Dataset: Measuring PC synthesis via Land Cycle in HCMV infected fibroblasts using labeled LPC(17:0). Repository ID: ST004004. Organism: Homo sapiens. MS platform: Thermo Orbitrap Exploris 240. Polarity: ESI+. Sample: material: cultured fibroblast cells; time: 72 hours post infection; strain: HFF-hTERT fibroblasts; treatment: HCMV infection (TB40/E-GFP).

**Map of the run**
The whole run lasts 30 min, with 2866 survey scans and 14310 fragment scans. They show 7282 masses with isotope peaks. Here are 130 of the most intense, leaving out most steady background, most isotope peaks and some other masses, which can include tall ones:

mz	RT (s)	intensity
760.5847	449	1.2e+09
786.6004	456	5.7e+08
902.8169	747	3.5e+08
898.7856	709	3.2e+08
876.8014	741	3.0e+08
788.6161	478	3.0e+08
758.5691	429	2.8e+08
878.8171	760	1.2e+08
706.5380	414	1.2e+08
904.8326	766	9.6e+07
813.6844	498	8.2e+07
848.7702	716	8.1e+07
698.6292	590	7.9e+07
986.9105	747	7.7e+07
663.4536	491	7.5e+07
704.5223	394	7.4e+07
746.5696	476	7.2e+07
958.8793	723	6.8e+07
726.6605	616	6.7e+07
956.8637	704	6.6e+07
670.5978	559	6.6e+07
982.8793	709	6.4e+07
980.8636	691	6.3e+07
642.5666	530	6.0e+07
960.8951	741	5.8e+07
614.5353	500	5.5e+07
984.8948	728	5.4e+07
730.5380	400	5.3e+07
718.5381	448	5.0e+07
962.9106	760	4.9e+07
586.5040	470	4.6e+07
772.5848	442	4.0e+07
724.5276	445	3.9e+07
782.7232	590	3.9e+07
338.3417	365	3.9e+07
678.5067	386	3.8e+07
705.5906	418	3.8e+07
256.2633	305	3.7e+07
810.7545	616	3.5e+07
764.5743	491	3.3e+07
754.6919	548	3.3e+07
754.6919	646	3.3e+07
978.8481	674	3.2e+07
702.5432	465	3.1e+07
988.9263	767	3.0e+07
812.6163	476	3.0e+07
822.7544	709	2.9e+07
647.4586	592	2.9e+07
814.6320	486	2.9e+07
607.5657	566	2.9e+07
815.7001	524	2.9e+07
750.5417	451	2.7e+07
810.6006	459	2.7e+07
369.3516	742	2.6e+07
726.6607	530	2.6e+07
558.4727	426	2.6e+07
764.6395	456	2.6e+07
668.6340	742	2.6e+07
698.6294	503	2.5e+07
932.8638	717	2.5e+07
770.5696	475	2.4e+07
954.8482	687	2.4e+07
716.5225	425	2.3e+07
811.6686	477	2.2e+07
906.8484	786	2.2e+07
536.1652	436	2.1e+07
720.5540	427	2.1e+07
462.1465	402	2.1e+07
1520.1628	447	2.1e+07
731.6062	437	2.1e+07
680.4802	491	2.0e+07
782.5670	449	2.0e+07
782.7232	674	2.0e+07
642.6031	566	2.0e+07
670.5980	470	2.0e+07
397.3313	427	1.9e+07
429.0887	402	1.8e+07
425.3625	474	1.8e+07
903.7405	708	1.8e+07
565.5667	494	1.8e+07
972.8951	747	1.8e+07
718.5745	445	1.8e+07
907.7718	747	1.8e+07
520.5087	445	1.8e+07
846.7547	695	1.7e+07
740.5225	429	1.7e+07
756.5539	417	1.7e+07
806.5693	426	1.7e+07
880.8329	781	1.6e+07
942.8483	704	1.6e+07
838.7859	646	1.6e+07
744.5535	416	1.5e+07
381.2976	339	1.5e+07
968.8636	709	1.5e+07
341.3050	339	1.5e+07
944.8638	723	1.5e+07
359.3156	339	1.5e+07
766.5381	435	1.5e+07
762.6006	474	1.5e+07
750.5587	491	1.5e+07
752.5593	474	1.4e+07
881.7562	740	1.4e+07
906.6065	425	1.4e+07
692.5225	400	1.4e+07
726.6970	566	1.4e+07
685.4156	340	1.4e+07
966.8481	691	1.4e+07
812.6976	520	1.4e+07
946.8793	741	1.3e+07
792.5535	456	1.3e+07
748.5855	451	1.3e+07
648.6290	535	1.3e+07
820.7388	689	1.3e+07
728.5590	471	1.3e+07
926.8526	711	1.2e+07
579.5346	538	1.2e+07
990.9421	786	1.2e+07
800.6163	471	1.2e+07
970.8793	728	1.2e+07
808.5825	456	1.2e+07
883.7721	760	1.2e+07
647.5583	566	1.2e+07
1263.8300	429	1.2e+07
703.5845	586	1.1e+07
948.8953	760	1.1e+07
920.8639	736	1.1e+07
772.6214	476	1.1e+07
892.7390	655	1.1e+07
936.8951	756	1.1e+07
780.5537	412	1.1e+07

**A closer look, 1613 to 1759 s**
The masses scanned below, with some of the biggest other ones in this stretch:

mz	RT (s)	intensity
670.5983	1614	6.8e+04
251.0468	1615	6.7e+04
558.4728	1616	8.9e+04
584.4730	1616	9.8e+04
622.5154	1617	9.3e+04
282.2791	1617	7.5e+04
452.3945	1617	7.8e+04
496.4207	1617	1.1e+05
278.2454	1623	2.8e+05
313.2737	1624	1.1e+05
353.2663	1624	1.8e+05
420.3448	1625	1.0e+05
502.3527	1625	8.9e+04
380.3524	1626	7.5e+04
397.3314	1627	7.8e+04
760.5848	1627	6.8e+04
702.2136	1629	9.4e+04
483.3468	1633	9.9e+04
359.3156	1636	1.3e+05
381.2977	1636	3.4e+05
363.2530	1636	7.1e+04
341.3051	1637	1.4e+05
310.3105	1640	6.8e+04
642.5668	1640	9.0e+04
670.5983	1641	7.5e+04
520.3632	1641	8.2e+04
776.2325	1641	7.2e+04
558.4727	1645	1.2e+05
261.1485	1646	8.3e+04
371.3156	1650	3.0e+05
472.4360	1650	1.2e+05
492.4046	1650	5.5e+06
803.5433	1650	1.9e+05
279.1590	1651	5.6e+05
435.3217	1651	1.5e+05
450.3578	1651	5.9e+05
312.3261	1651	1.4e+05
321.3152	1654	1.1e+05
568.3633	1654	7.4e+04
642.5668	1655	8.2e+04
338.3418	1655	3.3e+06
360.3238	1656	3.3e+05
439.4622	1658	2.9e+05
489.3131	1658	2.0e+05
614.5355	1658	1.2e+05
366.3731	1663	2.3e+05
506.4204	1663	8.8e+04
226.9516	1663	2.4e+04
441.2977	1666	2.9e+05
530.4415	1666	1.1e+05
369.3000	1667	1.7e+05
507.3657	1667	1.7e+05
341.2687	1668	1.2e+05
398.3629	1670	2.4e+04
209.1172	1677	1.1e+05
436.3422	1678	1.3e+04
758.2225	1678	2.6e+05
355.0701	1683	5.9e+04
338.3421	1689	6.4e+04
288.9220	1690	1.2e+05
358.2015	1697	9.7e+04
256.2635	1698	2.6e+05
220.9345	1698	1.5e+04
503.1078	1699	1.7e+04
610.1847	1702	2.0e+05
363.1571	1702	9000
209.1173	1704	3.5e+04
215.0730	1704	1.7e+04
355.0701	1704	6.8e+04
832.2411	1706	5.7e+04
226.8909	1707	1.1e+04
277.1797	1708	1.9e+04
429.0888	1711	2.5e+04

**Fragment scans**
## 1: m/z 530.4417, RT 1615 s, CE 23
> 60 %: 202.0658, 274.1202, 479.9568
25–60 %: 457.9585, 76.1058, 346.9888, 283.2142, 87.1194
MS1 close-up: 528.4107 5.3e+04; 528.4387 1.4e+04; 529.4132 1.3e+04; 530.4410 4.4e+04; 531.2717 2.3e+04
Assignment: Tentative composition C30H60NO6+. This scan alone may not settle the call. Much of the strong signal is not assigned to this ion.

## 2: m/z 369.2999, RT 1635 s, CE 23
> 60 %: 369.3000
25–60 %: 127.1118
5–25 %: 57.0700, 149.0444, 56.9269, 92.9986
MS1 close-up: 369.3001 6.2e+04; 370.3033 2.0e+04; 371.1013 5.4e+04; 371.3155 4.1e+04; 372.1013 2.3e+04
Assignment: The ion is C22H41O4+. Estimated probability 0.91.
Annotated peaks: 57.0700 = C4H9+; 127.1118 = C8H15O+; 369.3000 = C22H41O4+ (precursor)
Chance of each structure for C22H40O4 [M+H]+: [2-(2-ethylhexanoyloxy)cyclohexyl] 2-ethylhexanoate, CCCCC(CC)C(=O)OC1CCCCC1OC(=O)C(CC)CCCC: 25%; [2-(2-methylheptanoyloxy)cyclohexyl] 2-methylheptanoate, CCCCCC(C)C(=O)OC1CCCCC1OC(=O)C(C)CCCCC: 9%; [3-(2-ethylhexanoyloxy)cyclohexyl] 2-ethylhexanoate, CCCCC(CC)C(=O)OC1CCCC(OC(=O)C(CC)CCCC)C1: 6%; [(1R,2R)-2-octanoyloxycyclohexyl] octanoate, CCCCCCCC(=O)OC1CCCCC1OC(=O)CCCCCCC: 5%; none of these: 55%

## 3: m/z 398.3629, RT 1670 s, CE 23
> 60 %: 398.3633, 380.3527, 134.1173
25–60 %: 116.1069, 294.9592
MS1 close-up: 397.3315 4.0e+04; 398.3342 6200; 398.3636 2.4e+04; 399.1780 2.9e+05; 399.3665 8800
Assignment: The ion is C24H48NO3+. Estimated probability 0.99.
Annotated peaks: 116.1069 = C6H14NO+; 134.1173 = C6H16NO2+; 380.3527 = C24H46NO2+ (H2O lost); 398.3633 = C24H48NO3+ (precursor)

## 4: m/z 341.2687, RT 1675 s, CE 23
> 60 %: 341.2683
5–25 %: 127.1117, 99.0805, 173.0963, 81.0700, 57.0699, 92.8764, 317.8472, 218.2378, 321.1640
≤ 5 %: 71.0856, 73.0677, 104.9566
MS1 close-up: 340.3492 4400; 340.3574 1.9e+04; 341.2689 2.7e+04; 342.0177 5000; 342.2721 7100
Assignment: The ion is C20H37O4+. Estimated probability 0.98.
Annotated peaks: 57.0699 = C4H9+; 71.0856 = C5H11+; 81.0700 = C6H9+; 99.0805 = C6H11O+; 127.1117 = C8H15O+; 173.0963 = C12H13O+; 341.2683 = C20H37O4+ (precursor)

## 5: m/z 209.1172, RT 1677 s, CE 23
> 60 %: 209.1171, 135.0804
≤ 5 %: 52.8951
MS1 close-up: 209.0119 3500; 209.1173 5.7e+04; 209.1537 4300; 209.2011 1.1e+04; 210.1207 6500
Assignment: The ion is C12H17O3+. This scan alone may not settle the call. Estimated probability 0.97.
Annotated peaks: 135.0804 = C9H11O+ (C3H6O2 lost); 209.1171 = C12H17O3+ (precursor)

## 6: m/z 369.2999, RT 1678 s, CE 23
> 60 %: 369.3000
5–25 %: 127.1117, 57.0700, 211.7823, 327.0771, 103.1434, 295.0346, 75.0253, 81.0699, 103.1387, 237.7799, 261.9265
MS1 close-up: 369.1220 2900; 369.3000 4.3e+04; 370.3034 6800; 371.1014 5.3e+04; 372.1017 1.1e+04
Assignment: Tentative composition C22H41O4+.

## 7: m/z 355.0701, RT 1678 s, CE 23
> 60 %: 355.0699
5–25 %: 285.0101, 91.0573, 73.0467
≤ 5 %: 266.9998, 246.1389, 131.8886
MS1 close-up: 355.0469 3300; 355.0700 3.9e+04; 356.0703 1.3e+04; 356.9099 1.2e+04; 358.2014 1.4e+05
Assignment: Reads as siloxane background ion. Estimated probability 0.95.

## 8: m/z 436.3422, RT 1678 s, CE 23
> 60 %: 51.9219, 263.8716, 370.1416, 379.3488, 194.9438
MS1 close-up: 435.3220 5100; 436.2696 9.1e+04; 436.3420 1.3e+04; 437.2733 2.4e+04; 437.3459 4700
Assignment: Tentative composition C26H46NO4+. Much of the strong signal is not assigned to this ion. The spectrum may be mixed.

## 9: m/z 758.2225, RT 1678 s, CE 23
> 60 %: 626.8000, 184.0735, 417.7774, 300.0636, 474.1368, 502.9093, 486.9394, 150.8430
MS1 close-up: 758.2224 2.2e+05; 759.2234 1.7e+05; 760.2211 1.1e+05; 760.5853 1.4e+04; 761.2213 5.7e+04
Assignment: Reads as siloxane background ion. This scan alone may not settle the call. Estimated probability 0.93.

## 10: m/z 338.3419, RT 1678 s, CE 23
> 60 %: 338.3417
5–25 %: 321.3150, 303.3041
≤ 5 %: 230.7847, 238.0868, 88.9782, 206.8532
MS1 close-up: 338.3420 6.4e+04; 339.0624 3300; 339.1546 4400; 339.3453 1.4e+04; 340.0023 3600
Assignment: The ion is C22H44NO+.

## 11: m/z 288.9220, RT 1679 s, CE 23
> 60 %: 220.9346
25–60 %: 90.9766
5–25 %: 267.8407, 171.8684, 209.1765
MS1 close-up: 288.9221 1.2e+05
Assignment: Reads as inorganic or metal-containing ion. Estimated probability 0.65.

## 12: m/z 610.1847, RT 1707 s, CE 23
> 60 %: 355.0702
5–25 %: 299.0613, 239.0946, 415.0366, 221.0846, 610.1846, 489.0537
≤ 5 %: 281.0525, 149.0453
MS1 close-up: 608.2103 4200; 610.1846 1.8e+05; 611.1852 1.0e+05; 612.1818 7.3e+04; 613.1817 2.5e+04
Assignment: Reads as siloxane background ion. Estimated probability 0.95.

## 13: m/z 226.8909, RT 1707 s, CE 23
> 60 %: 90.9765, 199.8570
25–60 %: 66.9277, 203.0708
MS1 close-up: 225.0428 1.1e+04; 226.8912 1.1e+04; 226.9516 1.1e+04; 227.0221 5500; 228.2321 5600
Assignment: Reads as inorganic or metal-containing ion. Estimated probability 0.65. The spectrum may be mixed.

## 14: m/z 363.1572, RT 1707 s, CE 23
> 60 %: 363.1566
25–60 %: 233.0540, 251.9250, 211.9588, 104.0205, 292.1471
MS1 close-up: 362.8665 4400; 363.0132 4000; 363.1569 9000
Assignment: Tentative composition C21H24NaO4+. Another ion of the same compound would help confirm this. Much of the strong signal is not assigned to this ion.

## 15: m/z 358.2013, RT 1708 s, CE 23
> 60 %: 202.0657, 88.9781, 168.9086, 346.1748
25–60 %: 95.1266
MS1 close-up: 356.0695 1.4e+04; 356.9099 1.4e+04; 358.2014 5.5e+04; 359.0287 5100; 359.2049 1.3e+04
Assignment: Tentative composition C21H28NO4+. Much of the strong signal is not assigned to this ion.

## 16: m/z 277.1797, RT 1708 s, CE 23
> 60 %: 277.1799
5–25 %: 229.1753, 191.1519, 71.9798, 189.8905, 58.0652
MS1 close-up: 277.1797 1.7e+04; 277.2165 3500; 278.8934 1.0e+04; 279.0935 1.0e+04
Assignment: Tentative composition C17H25O3+. This scan alone may not settle the call.

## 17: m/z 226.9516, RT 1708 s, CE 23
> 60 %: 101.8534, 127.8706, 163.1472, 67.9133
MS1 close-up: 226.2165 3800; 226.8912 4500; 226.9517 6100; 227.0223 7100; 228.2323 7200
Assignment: Reads as salt cluster ion. Estimated probability 0.65. The spectrum may be mixed.

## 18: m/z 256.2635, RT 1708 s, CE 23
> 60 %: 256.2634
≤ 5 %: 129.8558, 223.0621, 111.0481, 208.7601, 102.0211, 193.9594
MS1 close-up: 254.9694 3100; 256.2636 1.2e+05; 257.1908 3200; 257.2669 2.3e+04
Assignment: Tentative composition C16H34NO+. This scan alone may not settle the call.

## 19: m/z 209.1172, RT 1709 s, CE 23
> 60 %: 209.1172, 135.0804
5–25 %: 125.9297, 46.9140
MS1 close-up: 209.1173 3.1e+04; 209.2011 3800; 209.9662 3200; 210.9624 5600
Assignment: Ion C12H17O3+, likely [M+H]+ of C12H16O3; structure open. Estimated probability 0.71.
Annotated peaks: 135.0804 = C9H11O+ (C3H6O2 lost); 209.1172 = C12H17O3+ (precursor)

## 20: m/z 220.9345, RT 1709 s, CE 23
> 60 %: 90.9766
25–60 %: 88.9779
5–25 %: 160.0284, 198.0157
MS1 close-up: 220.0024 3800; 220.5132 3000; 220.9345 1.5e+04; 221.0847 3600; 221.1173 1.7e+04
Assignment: Reads as inorganic or metal-containing ion. Estimated probability 0.65. The spectrum may be mixed.

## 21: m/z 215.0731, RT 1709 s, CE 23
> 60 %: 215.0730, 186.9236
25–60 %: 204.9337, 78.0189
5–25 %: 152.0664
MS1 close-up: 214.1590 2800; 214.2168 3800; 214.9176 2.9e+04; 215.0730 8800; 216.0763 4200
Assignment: Reads as inorganic or metal-containing ion. This scan alone may not settle the call. Estimated probability 0.78. The spectrum may be mixed.

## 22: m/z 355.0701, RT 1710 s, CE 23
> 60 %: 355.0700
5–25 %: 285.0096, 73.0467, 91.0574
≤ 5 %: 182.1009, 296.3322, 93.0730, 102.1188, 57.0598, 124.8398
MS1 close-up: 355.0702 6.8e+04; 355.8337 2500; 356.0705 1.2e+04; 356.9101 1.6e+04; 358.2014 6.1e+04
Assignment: Reads as siloxane background ion. Estimated probability 0.95.

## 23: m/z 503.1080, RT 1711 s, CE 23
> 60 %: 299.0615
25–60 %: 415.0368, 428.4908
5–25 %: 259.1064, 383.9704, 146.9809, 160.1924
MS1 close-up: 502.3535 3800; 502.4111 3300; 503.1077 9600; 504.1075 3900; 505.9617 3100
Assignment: Reads as siloxane background ion. This scan alone may not settle the call. Estimated probability 0.93.

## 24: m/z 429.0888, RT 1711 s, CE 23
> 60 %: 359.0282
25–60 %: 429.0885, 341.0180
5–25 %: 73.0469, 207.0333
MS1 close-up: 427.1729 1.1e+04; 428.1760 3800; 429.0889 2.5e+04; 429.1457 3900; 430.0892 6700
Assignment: Reads as siloxane background ion. This scan alone may not settle the call. Estimated probability 0.93.

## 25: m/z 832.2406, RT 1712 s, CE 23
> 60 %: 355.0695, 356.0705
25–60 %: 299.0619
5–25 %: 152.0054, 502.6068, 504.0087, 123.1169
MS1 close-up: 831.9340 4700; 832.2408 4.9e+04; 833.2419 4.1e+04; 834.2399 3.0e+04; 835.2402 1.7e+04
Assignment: Reads as siloxane background ion. Estimated probability 0.95.

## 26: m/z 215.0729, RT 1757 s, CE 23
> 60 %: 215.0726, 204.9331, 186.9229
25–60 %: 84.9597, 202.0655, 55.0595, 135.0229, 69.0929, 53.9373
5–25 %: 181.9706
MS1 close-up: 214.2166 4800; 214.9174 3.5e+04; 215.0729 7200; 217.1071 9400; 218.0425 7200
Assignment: Reads as inorganic or metal-containing ion. This scan alone may not settle the call. Estimated probability 0.78. The spectrum may be mixed.

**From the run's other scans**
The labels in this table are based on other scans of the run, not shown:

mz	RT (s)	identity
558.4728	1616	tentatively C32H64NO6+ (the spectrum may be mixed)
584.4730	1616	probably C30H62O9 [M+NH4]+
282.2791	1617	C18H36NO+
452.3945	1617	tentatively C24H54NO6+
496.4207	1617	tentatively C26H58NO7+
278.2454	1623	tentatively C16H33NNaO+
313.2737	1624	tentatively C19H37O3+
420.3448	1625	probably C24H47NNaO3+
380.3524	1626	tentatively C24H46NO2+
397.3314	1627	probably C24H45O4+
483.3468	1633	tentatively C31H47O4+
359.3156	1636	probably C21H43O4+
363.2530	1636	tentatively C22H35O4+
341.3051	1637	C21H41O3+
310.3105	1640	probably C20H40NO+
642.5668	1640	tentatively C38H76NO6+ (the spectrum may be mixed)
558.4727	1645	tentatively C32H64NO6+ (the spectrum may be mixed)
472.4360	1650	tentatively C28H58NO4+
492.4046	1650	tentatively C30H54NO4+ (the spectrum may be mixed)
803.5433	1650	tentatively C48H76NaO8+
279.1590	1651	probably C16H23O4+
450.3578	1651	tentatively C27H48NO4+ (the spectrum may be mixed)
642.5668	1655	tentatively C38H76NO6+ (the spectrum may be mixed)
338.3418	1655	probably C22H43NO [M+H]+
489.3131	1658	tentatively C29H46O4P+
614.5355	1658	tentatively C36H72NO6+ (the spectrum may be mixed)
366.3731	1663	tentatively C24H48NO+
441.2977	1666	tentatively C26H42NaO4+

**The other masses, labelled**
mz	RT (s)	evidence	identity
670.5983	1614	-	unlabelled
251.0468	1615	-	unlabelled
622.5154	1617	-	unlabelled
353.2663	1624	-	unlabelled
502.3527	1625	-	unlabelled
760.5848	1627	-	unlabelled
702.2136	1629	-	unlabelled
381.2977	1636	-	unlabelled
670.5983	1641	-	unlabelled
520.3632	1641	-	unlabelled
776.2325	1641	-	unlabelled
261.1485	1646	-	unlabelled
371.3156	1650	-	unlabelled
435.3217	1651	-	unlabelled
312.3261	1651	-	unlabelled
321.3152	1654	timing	probably [M+H-NH3]+ of the molecule that gives 338.3418 (C22H43NO)
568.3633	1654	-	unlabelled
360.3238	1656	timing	probably [M+Na]+ of the molecule that gives 338.3418 (C22H43NO)
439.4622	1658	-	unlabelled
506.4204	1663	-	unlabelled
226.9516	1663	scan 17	probably a salt cluster ion
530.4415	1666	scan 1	tentatively C30H60NO6+ (the spectrum may be mixed)
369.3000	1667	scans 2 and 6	C22H41O4+
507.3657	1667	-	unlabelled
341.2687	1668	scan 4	C20H37O4+
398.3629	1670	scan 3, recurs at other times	C24H48NO3+ (perhaps background, or a peak's tail)
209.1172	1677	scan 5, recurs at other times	probably C12H17O3+ (perhaps background, or a peak's tail)
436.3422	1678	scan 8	tentatively C26H46NO4+ (the spectrum may be mixed)
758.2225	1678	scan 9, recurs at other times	probably a siloxane background ion (perhaps background, or a peak's tail)
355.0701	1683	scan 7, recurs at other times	probably a siloxane background ion (perhaps background, or a peak's tail)
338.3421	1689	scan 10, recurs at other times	probably C22H44NO+ (perhaps background, or a peak's tail)
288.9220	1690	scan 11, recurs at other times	probably an inorganic or metal-containing ion (perhaps background, or a peak's tail)
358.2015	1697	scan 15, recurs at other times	tentatively C21H28NO4+ (the spectrum may be mixed) (perhaps background, or a peak's tail)
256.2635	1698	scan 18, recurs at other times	tentatively C16H34NO+ (perhaps background, or a peak's tail)
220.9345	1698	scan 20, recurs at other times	probably an inorganic or metal-containing ion (perhaps background, or a peak's tail)
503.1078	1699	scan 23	probably a siloxane background ion
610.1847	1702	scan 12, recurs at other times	probably a siloxane background ion (perhaps background, or a peak's tail)
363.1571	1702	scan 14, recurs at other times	tentatively C21H24NaO4+ (the spectrum may be mixed) (perhaps background, or a peak's tail)
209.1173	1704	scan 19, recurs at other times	probably C12H16O3 [M+H]+ (perhaps background, or a peak's tail)
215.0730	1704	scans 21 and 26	probably an inorganic or metal-containing ion
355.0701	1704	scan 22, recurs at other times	probably a siloxane background ion (perhaps background, or a peak's tail)
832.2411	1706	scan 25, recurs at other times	probably a siloxane background ion (perhaps background, or a peak's tail)
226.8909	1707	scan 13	probably an inorganic or metal-containing ion
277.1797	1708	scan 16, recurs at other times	tentatively C17H25O3+ (perhaps background, or a peak's tail)
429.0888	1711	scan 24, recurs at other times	probably a siloxane background ion (perhaps background, or a peak's tail)

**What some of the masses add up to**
- At 1655 s, 3 masses probably come from one molecule, C22H43NO: 338.3418 [M+H]+, 360.3238 [M+Na]+ and 321.3152 [M+H-NH3]+.